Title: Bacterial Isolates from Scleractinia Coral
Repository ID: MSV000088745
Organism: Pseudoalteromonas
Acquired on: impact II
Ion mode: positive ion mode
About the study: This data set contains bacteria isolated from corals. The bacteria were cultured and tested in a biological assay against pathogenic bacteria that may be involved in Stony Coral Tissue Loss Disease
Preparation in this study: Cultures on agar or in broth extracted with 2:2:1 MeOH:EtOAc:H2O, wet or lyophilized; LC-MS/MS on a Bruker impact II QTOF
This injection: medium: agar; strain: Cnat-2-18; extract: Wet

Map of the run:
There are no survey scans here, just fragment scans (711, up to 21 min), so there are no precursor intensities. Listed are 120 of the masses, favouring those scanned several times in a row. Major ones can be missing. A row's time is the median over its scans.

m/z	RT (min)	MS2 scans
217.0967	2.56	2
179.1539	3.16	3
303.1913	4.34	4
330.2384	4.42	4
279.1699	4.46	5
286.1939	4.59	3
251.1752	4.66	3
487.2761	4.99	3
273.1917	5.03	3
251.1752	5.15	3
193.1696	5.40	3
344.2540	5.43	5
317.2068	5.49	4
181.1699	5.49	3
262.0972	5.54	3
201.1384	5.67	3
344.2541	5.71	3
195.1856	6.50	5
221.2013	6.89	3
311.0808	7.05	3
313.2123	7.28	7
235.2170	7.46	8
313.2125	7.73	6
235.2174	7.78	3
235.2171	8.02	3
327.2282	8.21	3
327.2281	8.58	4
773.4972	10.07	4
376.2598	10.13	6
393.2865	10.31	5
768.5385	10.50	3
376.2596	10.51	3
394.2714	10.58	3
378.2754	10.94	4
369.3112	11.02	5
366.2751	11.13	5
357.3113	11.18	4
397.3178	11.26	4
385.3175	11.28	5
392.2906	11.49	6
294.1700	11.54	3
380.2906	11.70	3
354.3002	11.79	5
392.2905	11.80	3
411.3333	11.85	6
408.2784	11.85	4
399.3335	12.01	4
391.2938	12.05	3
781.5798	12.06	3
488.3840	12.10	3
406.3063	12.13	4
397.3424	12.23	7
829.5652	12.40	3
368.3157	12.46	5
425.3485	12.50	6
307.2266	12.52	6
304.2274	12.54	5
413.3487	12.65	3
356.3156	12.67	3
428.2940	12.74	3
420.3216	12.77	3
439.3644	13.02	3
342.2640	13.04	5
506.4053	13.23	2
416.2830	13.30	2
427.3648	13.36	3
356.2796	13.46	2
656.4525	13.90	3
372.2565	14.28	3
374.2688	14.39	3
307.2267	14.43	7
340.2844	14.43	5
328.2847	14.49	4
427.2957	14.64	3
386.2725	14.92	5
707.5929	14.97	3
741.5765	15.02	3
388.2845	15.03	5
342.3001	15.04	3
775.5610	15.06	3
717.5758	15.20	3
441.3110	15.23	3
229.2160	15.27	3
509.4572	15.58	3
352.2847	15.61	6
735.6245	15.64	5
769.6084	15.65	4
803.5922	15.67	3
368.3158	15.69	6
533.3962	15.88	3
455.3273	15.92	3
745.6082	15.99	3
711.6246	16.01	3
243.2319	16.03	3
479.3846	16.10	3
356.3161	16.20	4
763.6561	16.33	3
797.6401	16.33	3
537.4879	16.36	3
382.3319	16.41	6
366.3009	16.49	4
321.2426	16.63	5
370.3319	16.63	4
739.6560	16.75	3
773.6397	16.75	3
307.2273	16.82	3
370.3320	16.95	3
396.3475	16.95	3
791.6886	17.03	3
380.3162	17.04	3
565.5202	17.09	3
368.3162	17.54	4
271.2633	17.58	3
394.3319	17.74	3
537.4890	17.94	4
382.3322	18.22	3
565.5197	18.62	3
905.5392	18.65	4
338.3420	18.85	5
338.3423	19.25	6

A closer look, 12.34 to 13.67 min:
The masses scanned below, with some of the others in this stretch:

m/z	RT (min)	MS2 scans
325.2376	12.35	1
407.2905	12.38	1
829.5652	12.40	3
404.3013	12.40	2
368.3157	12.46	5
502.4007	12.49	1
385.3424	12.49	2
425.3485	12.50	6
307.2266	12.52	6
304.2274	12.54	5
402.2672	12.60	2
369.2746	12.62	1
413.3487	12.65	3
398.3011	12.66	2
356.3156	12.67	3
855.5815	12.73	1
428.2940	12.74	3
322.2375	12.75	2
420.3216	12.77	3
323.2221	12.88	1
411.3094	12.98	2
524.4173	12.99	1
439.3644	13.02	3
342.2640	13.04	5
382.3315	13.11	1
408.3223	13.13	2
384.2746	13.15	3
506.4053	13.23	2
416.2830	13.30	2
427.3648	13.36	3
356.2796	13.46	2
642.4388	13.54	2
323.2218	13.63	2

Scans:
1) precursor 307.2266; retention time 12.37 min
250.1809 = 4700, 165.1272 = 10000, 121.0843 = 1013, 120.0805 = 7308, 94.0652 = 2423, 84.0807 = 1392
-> Small ions: 165.1272 C11H17O+, 94.0652 C6H8N+, 84.0807 C5H10N+.

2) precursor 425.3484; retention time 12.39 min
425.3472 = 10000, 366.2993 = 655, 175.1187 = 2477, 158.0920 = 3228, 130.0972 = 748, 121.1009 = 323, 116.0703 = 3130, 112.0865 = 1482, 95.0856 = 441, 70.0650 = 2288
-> Ion C23H45N4O3+, likely [M+H]+ of C23H44N4O3; structure open. Confidence 0.99.
Annotated peaks: m/z 70.0650 C4H8N+ | m/z 95.0856 C7H11+ | m/z 112.0865 C5H10N3+ | m/z 116.0703 C5H10NO2+ | m/z 121.1009 C9H13+ | m/z 130.0972 C5H12N3O+ | m/z 158.0920 C6H12N3O2+ | m/z 175.1187 C6H15N4O2+ | m/z 366.2993 C22H40NO3+ (loss of CH5N3) | m/z 425.3472 precursor

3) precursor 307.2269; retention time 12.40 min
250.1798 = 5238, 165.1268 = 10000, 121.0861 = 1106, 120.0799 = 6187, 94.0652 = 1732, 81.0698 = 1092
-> Small ions: 94.0652 C6H8N+, 81.0698 C6H9+.

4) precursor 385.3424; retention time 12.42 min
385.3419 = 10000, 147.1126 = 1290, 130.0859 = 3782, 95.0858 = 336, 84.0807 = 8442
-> Ion C22H45N2O3+, likely [M+H]+ of C22H44N2O3; structure open. Confidence 0.98. Class: Carboxylic acids and derivatives.
Annotated peaks: m/z 84.0807 C5H10N+ | m/z 130.0859 C6H12NO2+ | m/z 147.1126 C6H15N2O2+ | m/z 385.3419 precursor
Chance of each structure for C22H44N2O3 [M+H]+: 0.23 Lys-C16:0, CCCCCCCCCCCCCCCC(=O)NC(CCCCN)C(=O)O | 0.04 CCC(C)CC(C)CCCCCCCCC(=O)NC(CCCCN)C(=O)O (in silico) | 0.73 not listed

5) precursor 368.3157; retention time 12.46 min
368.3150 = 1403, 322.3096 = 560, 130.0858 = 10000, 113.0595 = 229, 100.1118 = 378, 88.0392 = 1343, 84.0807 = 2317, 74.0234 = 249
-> Ion C22H42NO3+, likely [M+H]+ of C22H41NO3; structure open. Confidence 0.75.
Annotated peaks: m/z 84.0807 C5H10N+ | m/z 88.0392 C3H6NO2+ | m/z 130.0858 C6H12NO2+ | m/z 322.3096 C21H40NO+ (loss of CH2O2) | m/z 368.3150 precursor

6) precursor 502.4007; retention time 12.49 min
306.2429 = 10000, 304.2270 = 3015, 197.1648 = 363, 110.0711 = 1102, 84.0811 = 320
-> [M+H]+ of C30H51N3O3; a weak lead is CCc1cccc(C(O)(CCCCOC)C2CCCN(C(=O)NC(CNC)CC3CCCCC3)C2)c1 or something close to it. Confidence 0.51.
Annotated peaks: m/z 110.0711 C5H8N3+ | m/z 304.2270 C19H30NO2+ | m/z 306.2429 C19H32NO2+
Chance of each structure for C30H51N3O3 [M+H]+: 0.22 CCc1cccc(C(O)(CCCCOC)C2CCCN(C(=O)NC(CNC)CC3CCCCC3)C2)c1 | 0.04 CNCC(CC1CCCCC1)NC(=O)N1CCCC(C(O)(CCCCOC)c2cc(C)ccc2C)C1 | 0.74 not listed

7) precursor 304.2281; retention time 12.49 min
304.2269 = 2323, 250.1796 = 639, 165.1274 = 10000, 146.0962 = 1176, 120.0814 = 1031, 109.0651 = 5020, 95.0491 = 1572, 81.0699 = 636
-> Formula candidates: C19H30NO2+, score 0.62. Top candidate: [M+H]+ of C19H29NO2. Under C19H30NO2+: assigned ions: 250.1796 C15H24NO2+, 165.1274 C11H17O+, 146.0962 C10H12N+, 120.0814 C8H10N+, 109.0651 C7H9O+, 95.0491 C6H7O+, 81.0699 C6H9+.

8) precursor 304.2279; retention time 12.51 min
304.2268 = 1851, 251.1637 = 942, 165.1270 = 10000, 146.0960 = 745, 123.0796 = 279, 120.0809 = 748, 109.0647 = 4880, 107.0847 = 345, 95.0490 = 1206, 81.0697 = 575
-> Formula candidates: C19H30NO2+, score 0.61. Top candidate: [M+H]+ of C19H29NO2. Under C19H30NO2+: peaks explained: 165.1270 C11H17O+, 146.0960 C10H12N+, 120.0809 C8H10N+, 109.0647 C7H9O+, 95.0490 C6H7O+, 81.0697 C6H9+.

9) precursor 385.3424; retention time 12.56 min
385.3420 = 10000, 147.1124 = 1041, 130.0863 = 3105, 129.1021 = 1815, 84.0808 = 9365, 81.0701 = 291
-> Appears at about the same time as scan 5, and together they fit one molecule, C22H41NO3, as [M+H]+ there and [M+NH4]+ here. Without that clue: [M+H]+ of C22H44N2O3; probably Lys-C16:0, CCCCCCCCCCCCCCCC(=O)NC(CCCCN)C(=O)O or a near isomer. Confidence 0.76. Class: Carboxylic acids and derivatives.
Annotated peaks: m/z 84.0808 C5H10N+ | m/z 129.1021 C6H13N2O+ | m/z 130.0863 C6H12NO2+ | m/z 147.1124 C6H15N2O2+ | m/z 385.3420 precursor

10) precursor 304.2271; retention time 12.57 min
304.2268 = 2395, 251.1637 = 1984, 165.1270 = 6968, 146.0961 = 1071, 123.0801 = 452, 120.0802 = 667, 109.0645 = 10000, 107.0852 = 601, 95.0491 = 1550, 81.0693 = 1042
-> Ion formula probably C19H30NO2+. This ion alone may not settle the call. Confidence 0.88.
Annotated peaks: m/z 81.0693 C6H9+ | m/z 95.0491 C6H7O+ | m/z 107.0852 C8H11+ | m/z 109.0645 C7H9O+ | m/z 120.0802 C8H10N+ | m/z 123.0801 C8H11O+ | m/z 146.0961 C10H12N+ | m/z 165.1270 C11H17O+ | m/z 304.2268 precursor

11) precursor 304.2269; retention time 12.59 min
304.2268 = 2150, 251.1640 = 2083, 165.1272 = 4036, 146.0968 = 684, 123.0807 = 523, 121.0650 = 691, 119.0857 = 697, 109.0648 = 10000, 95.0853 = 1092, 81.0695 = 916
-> Ion formula probably C19H30NO2+. This ion alone may not settle the call. Confidence 0.89.
Annotated peaks: m/z 81.0695 C6H9+ | m/z 95.0853 C7H11+ | m/z 109.0648 C7H9O+ | m/z 119.0857 C9H11+ | m/z 121.0650 C8H9O+ | m/z 123.0807 C8H11O+ | m/z 146.0968 C10H12N+ | m/z 165.1272 C11H17O+ | m/z 304.2268 precursor

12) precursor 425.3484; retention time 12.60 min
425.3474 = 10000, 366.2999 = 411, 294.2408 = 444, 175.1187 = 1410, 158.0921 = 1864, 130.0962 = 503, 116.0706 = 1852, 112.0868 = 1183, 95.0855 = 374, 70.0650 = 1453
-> Ion C23H45N4O3+, likely [M+H]+ of C23H44N4O3; structure open. Confidence 0.99. Class: Carboxylic acids and derivatives.
Annotated peaks: m/z 70.0650 C4H8N+ | m/z 95.0855 C7H11+ | m/z 112.0868 C5H10N3+ | m/z 116.0706 C5H10NO2+ | m/z 158.0921 C6H12N3O2+ | m/z 175.1187 C6H15N4O2+ | m/z 294.2408 C16H30N4O+• | m/z 366.2999 C22H40NO3+ (loss of CH5N3) | m/z 425.3474 precursor

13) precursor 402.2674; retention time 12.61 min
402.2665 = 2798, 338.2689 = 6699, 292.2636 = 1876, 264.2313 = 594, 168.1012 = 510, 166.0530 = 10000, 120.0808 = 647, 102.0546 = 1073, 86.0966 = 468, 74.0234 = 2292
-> Ion C21H40NO4S+, likely [M+H]+ of C21H39NO4S; structure open. Confidence 0.87. Class: Carboxylic acids and derivatives.
Annotated peaks: m/z 74.0234 C2H4NO2+ | m/z 86.0966 C5H12N+ | m/z 102.0546 C4H8NO2+ | m/z 120.0808 C8H10N+ | m/z 166.0530 C5H12NO3S+ | m/z 168.1012 C9H14NO2+ | m/z 264.2313 C17H30NO+ | m/z 292.2636 C19H34NO+ | m/z 338.2689 C20H36NO3+ (loss of CH4OS) | m/z 402.2665 precursor

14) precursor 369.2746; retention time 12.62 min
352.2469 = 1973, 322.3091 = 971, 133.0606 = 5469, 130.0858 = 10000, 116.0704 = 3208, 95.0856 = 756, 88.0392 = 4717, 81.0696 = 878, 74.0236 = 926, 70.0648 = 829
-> A weak lead: FA 16:1 amide of asparagine, C20H36N2O4, [M+H]+. Confidence 0.66.
Annotated peaks: m/z 70.0648 C4H8N+ | m/z 74.0236 C2H4NO2+ | m/z 81.0696 C6H9+ | m/z 88.0392 C3H6NO2+ | m/z 95.0856 C7H11+ | m/z 116.0704 C5H10NO2+ | m/z 130.0858 C6H12NO2+ | m/z 133.0606 C4H9N2O3+ | m/z 352.2469 C20H34NO4+ (loss of NH3)

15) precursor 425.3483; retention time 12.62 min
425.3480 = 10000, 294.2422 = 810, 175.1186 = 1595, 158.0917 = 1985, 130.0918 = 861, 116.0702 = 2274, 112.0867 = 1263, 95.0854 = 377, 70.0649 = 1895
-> Ion C23H45N4O3+, likely [M+H]+ of C23H44N4O3; structure open. Confidence 0.96.
Annotated peaks: m/z 70.0649 C4H8N+ | m/z 95.0854 C7H11+ | m/z 112.0867 C5H10N3+ | m/z 116.0702 C5H10NO2+ | m/z 158.0917 C6H12N3O2+ | m/z 175.1186 C6H15N4O2+ | m/z 294.2422 C18H32NO2+ | m/z 425.3480 precursor

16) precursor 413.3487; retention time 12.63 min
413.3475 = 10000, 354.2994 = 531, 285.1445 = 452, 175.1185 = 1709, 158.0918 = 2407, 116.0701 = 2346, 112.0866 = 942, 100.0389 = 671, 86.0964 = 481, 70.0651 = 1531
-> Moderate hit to C16:0 N-Acyl Arginine, CCCCCCCCCCCCCCCC(=O)NC(CCCN=C(N)N)C(=O)O; C22H44N4O3 as [M+H]+. The formula is firmer than the structure. Chain, branch and double-bond positions are not determined.
Annotated peaks: m/z 70.0651 C4H8N+ | m/z 112.0866 C5H10N3+ | m/z 116.0701 C5H10NO2+ | m/z 158.0918 C6H12N3O2+ | m/z 175.1185 C6H15N4O2+ | m/z 354.2994 C21H40NO3+ (loss of CH5N3) | m/z 413.3475 precursor

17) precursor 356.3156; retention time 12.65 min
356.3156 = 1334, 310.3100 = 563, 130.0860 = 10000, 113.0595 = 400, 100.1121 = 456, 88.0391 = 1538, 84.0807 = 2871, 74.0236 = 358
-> Ion C21H42NO3+, likely [M+H]+ of C21H41NO3; structure open. Confidence 0.93.
Annotated peaks: m/z 84.0807 C5H10N+ | m/z 88.0391 C3H6NO2+ | m/z 100.1121 C6H14N+ | m/z 113.0595 C6H9O2+ | m/z 130.0860 C6H12NO2+ | m/z 310.3100 C20H40NO+ (loss of CH2O2) | m/z 356.3156 precursor

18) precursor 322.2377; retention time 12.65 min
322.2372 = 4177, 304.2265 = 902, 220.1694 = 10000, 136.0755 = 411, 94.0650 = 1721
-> Ion formula C19H32NO3+; adduct and structure open. Confidence 0.98.
Annotated peaks: m/z 94.0650 C6H8N+ | m/z 136.0755 C8H10NO+ | m/z 220.1694 C14H22NO+ | m/z 304.2265 C19H30NO2+ (loss of H2O) | m/z 322.2372 precursor

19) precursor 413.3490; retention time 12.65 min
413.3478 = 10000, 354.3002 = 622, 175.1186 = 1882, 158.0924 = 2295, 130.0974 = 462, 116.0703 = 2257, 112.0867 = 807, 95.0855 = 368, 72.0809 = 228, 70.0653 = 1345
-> [M+H]+ of C22H44N4O3. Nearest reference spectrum C16:0 N-Acyl Arginine, C(CCCCCCCCCC)CCCCC(=O)NC(CCCN=C(N)N)C(=O)O; the fit is partial, so an isomer is as likely. Chain isomers are possible.
Annotated peaks: m/z 70.0653 C4H8N+ | m/z 72.0809 C4H10N+ | m/z 95.0855 C7H11+ | m/z 112.0867 C5H10N3+ | m/z 116.0703 C5H10NO2+ | m/z 130.0974 C5H12N3O+ | m/z 158.0924 C6H12N3O2+ | m/z 175.1186 C6H15N4O2+ | m/z 354.3002 C21H40NO3+ (loss of CH5N3) | m/z 413.3478 precursor

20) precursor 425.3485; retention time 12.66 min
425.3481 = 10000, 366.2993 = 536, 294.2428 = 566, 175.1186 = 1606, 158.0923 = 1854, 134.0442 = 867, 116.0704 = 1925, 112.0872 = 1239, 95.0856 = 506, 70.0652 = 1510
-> Ion C23H45N4O3+, likely [M+H]+ of C23H44N4O3; structure open. Confidence 0.97. Class: Carboxylic acids and derivatives.
Annotated peaks: m/z 70.0652 C4H8N+ | m/z 95.0856 C7H11+ | m/z 112.0872 C5H10N3+ | m/z 116.0704 C5H10NO2+ | m/z 158.0923 C6H12N3O2+ | m/z 175.1186 C6H15N4O2+ | m/z 294.2428 C18H32NO2+ | m/z 366.2993 C22H40NO3+ (loss of CH5N3) | m/z 425.3481 precursor

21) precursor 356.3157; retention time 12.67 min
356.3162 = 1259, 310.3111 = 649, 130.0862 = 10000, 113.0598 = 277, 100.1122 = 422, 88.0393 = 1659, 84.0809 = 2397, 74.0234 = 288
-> Ion C21H42NO3+, likely [M+H]+ of C21H41NO3; structure open. Confidence 0.93.
Annotated peaks: m/z 84.0809 C5H10N+ | m/z 88.0393 C3H6NO2+ | m/z 100.1122 C6H14N+ | m/z 130.0862 C6H12NO2+ | m/z 310.3111 C20H40NO+ (loss of CH2O2) | m/z 356.3162 precursor

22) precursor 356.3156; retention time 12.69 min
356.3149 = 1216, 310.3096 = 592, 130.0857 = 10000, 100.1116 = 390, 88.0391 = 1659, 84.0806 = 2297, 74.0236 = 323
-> Ion C21H42NO3+, likely [M+H]+ of C21H41NO3; structure open. Confidence 0.93.
Annotated peaks: m/z 84.0806 C5H10N+ | m/z 88.0391 C3H6NO2+ | m/z 130.0857 C6H12NO2+ | m/z 310.3096 C20H40NO+ (loss of CH2O2) | m/z 356.3149 precursor

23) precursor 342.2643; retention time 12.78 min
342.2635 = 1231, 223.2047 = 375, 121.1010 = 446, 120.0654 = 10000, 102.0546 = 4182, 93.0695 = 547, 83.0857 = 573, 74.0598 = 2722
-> [M+H]+ of FA 15:1 amide of threonine, C19H35NO4; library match, given at the level the spectrum supports. The chain is known only by its carbons and double bonds.
Annotated peaks: m/z 74.0598 C3H8NO+ | m/z 83.0857 C6H11+ | m/z 93.0695 C7H9+ | m/z 102.0546 C4H8NO2+ | m/z 120.0654 C4H10NO3+ | m/z 121.1010 C9H13+ | m/z 342.2635 precursor

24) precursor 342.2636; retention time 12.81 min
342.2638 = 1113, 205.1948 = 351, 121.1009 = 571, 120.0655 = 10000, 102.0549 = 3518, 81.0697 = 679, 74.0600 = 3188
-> C19H35NO4, seen as [M+H]+: FA 15:1 amide of threonine.
Annotated peaks: m/z 74.0600 C3H8NO+ | m/z 81.0697 C6H9+ | m/z 102.0549 C4H8NO2+ | m/z 120.0655 C4H10NO3+ | m/z 121.1009 C9H13+ | m/z 342.2638 precursor

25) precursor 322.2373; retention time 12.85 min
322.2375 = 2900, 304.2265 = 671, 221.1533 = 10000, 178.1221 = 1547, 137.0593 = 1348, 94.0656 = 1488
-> Ion formula C19H32NO3+; adduct and structure open. Confidence 0.95.
Annotated peaks: m/z 94.0656 C6H8N+ | m/z 137.0593 C8H9O2+ | m/z 178.1221 C11H16NO+ | m/z 221.1533 C14H21O2+ | m/z 304.2265 C19H30NO2+ (loss of H2O) | m/z 322.2375 precursor

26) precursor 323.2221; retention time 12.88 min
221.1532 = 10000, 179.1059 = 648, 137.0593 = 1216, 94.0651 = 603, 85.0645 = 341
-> Ion formula probably C19H31O4+. Confidence 0.60.
Annotated peaks: m/z 137.0593 C8H9O2+ | m/z 179.1059 C11H15O2+ | m/z 221.1532 C14H21O2+

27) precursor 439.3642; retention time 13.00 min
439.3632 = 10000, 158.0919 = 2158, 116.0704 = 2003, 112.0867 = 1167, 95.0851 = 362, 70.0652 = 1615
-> Ion C24H47N4O3+, likely [M+H]+ of C24H46N4O3; structure open. Confidence 0.95.
Annotated peaks: m/z 70.0652 C4H8N+ | m/z 95.0851 C7H11+ | m/z 112.0867 C5H10N3+ | m/z 116.0704 C5H10NO2+ | m/z 158.0919 C6H12N3O2+ | m/z 439.3632 precursor

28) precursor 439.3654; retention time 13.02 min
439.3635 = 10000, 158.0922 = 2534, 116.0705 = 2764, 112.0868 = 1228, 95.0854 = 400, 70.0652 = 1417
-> Ion C24H47N4O3+, likely [M+H]+ of C24H46N4O3; structure open. Confidence 0.95.
Annotated peaks: m/z 70.0652 C4H8N+ | m/z 95.0854 C7H11+ | m/z 112.0868 C5H10N3+ | m/z 116.0705 C5H10NO2+ | m/z 158.0922 C6H12N3O2+ | m/z 439.3635 precursor

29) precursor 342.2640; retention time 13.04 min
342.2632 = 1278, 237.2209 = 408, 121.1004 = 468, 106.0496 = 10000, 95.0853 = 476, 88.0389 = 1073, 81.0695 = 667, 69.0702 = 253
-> Ion formula C19H36NO4+; adduct and structure open. Confidence 1.00.
Annotated peaks: m/z 81.0695 C6H9+ | m/z 88.0389 C3H6NO2+ | m/z 95.0853 C7H11+ | m/z 106.0496 C3H8NO3+ | m/z 121.1004 C9H13+ | m/z 237.2209 C16H29O+ | m/z 342.2632 precursor

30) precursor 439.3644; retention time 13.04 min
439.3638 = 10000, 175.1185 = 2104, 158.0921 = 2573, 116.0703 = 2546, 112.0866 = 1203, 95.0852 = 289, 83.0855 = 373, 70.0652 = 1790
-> A weak lead: FA 18:1 amide of arginine, C24H46N4O3, [M+H]+. Confidence 0.51.
Annotated peaks: m/z 70.0652 C4H8N+ | m/z 83.0855 C6H11+ | m/z 95.0852 C7H11+ | m/z 112.0866 C5H10N3+ | m/z 116.0703 C5H10NO2+ | m/z 158.0921 C6H12N3O2+ | m/z 175.1185 C6H15N4O2+ | m/z 439.3638 precursor

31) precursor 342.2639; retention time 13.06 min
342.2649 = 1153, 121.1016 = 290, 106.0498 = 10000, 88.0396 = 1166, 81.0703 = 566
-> Ion formula C19H36NO4+; adduct and structure open. Confidence 1.00. Class: Carboxylic acids and derivatives.
Annotated peaks: m/z 81.0703 C6H9+ | m/z 88.0396 C3H6NO2+ | m/z 106.0498 C3H8NO3+ | m/z 342.2649 precursor

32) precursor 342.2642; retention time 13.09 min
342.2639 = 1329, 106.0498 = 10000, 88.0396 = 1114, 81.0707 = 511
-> Ion formula C19H36NO4+; adduct and structure open. Confidence 1.00.
Annotated peaks: m/z 81.0707 C6H9+ | m/z 88.0396 C3H6NO2+ | m/z 106.0498 C3H8NO3+ | m/z 342.2639 precursor

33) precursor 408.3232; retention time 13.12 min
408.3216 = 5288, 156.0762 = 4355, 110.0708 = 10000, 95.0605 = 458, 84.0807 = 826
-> Ion formula probably C23H42N3O3+. Confidence 0.74.
Annotated peaks: m/z 84.0807 C5H10N+ | m/z 95.0605 C5H7N2+ | m/z 110.0708 C5H8N3+ | m/z 156.0762 C6H10N3O2+ | m/z 408.3216 precursor

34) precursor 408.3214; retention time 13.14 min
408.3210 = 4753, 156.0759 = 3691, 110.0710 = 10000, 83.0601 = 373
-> Ion C23H42N3O3+, likely [M+H]+ of C23H41N3O3; structure open. Confidence 0.99.
Annotated peaks: m/z 110.0710 C5H8N3+ | m/z 156.0759 C6H10N3O2+ | m/z 408.3210 precursor
Chance of each structure for C23H41N3O3 [M+H]+: 0.25 CCCCCCCCCCCCCCCCC(=O)NC(Cc1ncc[nH]1)C(=O)O | 0.13 2-(heptadecanoylamino)-3-(1H-imidazol-5-yl)propanoic acid, CCCCCCCCCCCCCCCCC(=O)NC(Cc1cnc[nH]1)C(=O)O (in silico) | 0.62 not listed

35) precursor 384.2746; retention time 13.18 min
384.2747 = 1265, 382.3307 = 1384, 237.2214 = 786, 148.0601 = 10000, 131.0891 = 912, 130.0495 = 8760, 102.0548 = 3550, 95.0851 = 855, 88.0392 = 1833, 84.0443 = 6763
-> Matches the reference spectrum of FA 16:1 amide of glutamic acid: C21H37NO5, ion [M+H]+. Double-bond position and branching are not determined.
Annotated peaks: m/z 84.0443 C4H6NO+ | m/z 95.0851 C7H11+ | m/z 102.0548 C4H8NO2+ | m/z 130.0495 C5H8NO3+ | m/z 148.0601 C5H10NO4+ | m/z 237.2214 C16H29O+ | m/z 384.2747 precursor

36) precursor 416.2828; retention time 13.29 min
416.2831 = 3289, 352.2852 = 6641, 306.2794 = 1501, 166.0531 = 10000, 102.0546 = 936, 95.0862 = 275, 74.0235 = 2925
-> Ion C22H42NO4S+, likely [M+H]+ of C22H41NO4S; structure open. Confidence 0.98. Class: Carboxylic acids and derivatives.
Annotated peaks: m/z 74.0235 C2H4NO2+ | m/z 102.0546 C4H8NO2+ | m/z 166.0531 C5H12NO3S+ | m/z 306.2794 C20H36NO+ | m/z 352.2852 C21H38NO3+ (loss of CH4OS) | m/z 416.2831 precursor

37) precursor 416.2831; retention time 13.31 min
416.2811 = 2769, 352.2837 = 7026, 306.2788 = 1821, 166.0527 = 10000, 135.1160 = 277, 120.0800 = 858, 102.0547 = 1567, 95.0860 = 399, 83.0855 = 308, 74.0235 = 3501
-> Ion C22H42NO4S+, likely [M+H]+ of C22H41NO4S; structure open. Confidence 0.98. Class: Carboxylic acids and derivatives.
Annotated peaks: m/z 74.0235 C2H4NO2+ | m/z 102.0547 C4H8NO2+ | m/z 120.0800 C8H10N+ | m/z 166.0527 C5H12NO3S+ | m/z 306.2788 C20H36NO+ | m/z 352.2837 C21H38NO3+ (loss of CH4OS) | m/z 416.2811 precursor

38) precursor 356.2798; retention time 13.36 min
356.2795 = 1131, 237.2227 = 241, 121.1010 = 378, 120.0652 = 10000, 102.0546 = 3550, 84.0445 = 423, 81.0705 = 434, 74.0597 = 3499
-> Lipid FA 16:1 amide of threonine (C20H37NO4, [M+H]+), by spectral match. The spectrum does not separate it from FA 16:1 amide of homoserine.
Annotated peaks: m/z 74.0597 C3H8NO+ | m/z 81.0705 C6H9+ | m/z 84.0445 C4H6NO+ | m/z 102.0546 C4H8NO2+ | m/z 120.0652 C4H10NO3+ | m/z 121.1010 C9H13+ | m/z 356.2795 precursor

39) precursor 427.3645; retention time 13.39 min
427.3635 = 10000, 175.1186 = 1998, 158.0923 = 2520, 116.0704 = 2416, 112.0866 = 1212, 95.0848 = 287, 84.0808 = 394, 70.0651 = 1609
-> Ion C23H47N4O3+, likely [M+H]+ of C23H46N4O3; structure open. Confidence 0.97.
Annotated peaks: m/z 70.0651 C4H8N+ | m/z 84.0808 C5H10N+ | m/z 95.0848 C7H11+ | m/z 112.0866 C5H10N3+ | m/z 116.0704 C5H10NO2+ | m/z 158.0923 C6H12N3O2+ | m/z 175.1186 C6H15N4O2+ | m/z 427.3635 precursor

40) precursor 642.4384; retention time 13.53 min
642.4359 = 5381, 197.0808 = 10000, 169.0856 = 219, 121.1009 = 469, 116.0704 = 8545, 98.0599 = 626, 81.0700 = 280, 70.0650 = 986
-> Formula candidates: C38H60NO7+, score 0.22. Small ions: 116.0704 C5H10NO2+, 98.0599 C5H8NO+, 70.0650 C4H8N+.

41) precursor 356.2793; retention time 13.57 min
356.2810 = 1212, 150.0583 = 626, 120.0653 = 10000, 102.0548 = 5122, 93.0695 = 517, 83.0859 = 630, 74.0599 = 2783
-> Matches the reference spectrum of FA 16:1 amide of threonine: C20H37NO4, ion [M+H]+. Alternative with the same formula: FA 16:1 amide of homoserine.
Annotated peaks: m/z 74.0599 C3H8NO+ | m/z 83.0859 C6H11+ | m/z 93.0695 C7H9+ | m/z 102.0548 C4H8NO2+ | m/z 120.0653 C4H10NO3+ | m/z 356.2810 precursor

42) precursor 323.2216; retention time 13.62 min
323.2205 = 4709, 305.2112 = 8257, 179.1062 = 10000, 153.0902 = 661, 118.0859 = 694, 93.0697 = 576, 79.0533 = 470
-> Ion formula probably C19H31O4+. Confidence 0.62.
Annotated peaks: m/z 79.0533 C6H7+ | m/z 93.0697 C7H9+ | m/z 153.0902 C9H13O2+ | m/z 179.1062 C11H15O2+ | m/z 305.2112 C19H29O3+ (loss of H2O) | m/z 323.2205 precursor

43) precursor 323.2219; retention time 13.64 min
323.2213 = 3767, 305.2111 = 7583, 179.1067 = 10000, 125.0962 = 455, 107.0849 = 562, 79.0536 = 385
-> Ion C19H31O4+, likely [M+H]+ of C19H30O4; structure open. Confidence 0.71.
Annotated peaks: m/z 107.0849 C8H11+ | m/z 125.0962 C8H13O+ | m/z 179.1067 C11H15O2+ | m/z 305.2111 C19H29O3+ (loss of H2O) | m/z 323.2213 precursor
Chance of each structure for C19H30O4 [M+H]+: 0.12 COc1cc(OC)c2c(c1C)CC(CCCCCC(C)O)OC2 | 0.04 6-dec-9-enyl-3-(1-hydroxybutylidene)oxane-2,4-dione, C=CCCCCCCCCC1CC(=O)C(=C(O)CCC)C(=O)O1 | 0.03 2,6-dimethoxy-3,5-dipentylbenzoic acid, CCCCCc1cc(CCCCC)c(OC)c(C(=O)O)c1OC | 0.81 not listed

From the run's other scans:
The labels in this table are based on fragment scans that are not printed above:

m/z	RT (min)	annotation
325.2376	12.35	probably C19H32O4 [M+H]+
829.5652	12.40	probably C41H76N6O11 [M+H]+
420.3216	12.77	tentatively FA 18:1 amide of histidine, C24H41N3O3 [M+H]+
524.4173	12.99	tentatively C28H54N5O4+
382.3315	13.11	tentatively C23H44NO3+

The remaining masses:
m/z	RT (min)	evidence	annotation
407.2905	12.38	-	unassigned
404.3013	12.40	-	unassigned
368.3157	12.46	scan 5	probably C22H41NO3 [M+H]+
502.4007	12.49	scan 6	tentatively CCc1cccc(C(O)(CCCCOC)C2CCCN(C(=O)NC(CNC)CC3CCCCC3)C2)c1 or an isomer, C30H51N3O3 [M+H]+
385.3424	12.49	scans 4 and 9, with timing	likely Lys-C16:0 or an isomer, C22H44N2O3 [M+H]+, though it may just be [M+NH4]+ of the molecule that gives 368.3157 (C22H41NO3)
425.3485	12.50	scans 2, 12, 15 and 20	probably C23H44N4O3 [M+H]+
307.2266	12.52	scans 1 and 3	unassigned
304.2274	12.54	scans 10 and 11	tentatively C19H30NO2+
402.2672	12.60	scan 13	probably C21H39NO4S [M+H]+
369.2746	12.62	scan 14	tentatively FA 16:1 amide of asparagine, C20H36N2O4 [M+H]+
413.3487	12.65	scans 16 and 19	tentatively C16:0 N-Acyl Arginine or an isomer, C22H44N4O3 [M+H]+
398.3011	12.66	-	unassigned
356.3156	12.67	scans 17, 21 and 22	probably C21H41NO3 [M+H]+
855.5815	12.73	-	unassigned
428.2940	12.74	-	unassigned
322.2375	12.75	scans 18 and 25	C19H32NO3+
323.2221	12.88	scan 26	tentatively C19H31O4+
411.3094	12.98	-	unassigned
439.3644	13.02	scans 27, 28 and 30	tentatively FA 18:1 amide of arginine, C24H46N4O3 [M+H]+
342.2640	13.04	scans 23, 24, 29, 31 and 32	putatively FA 15:1 amide of threonine, C19H35NO4 [M+H]+
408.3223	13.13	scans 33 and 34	probably C23H41N3O3 [M+H]+
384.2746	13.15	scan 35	putatively FA 16:1 amide of glutamic acid, C21H37NO5 [M+H]+
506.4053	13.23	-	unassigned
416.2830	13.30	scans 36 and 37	probably C22H41NO4S [M+H]+
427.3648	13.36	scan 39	probably C23H46N4O3 [M+H]+
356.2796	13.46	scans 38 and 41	putatively FA 16:1 amide of threonine or an isomer, C20H37NO4 [M+H]+
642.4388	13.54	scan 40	unassigned
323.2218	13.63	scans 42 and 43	probably C19H30O4 [M+H]+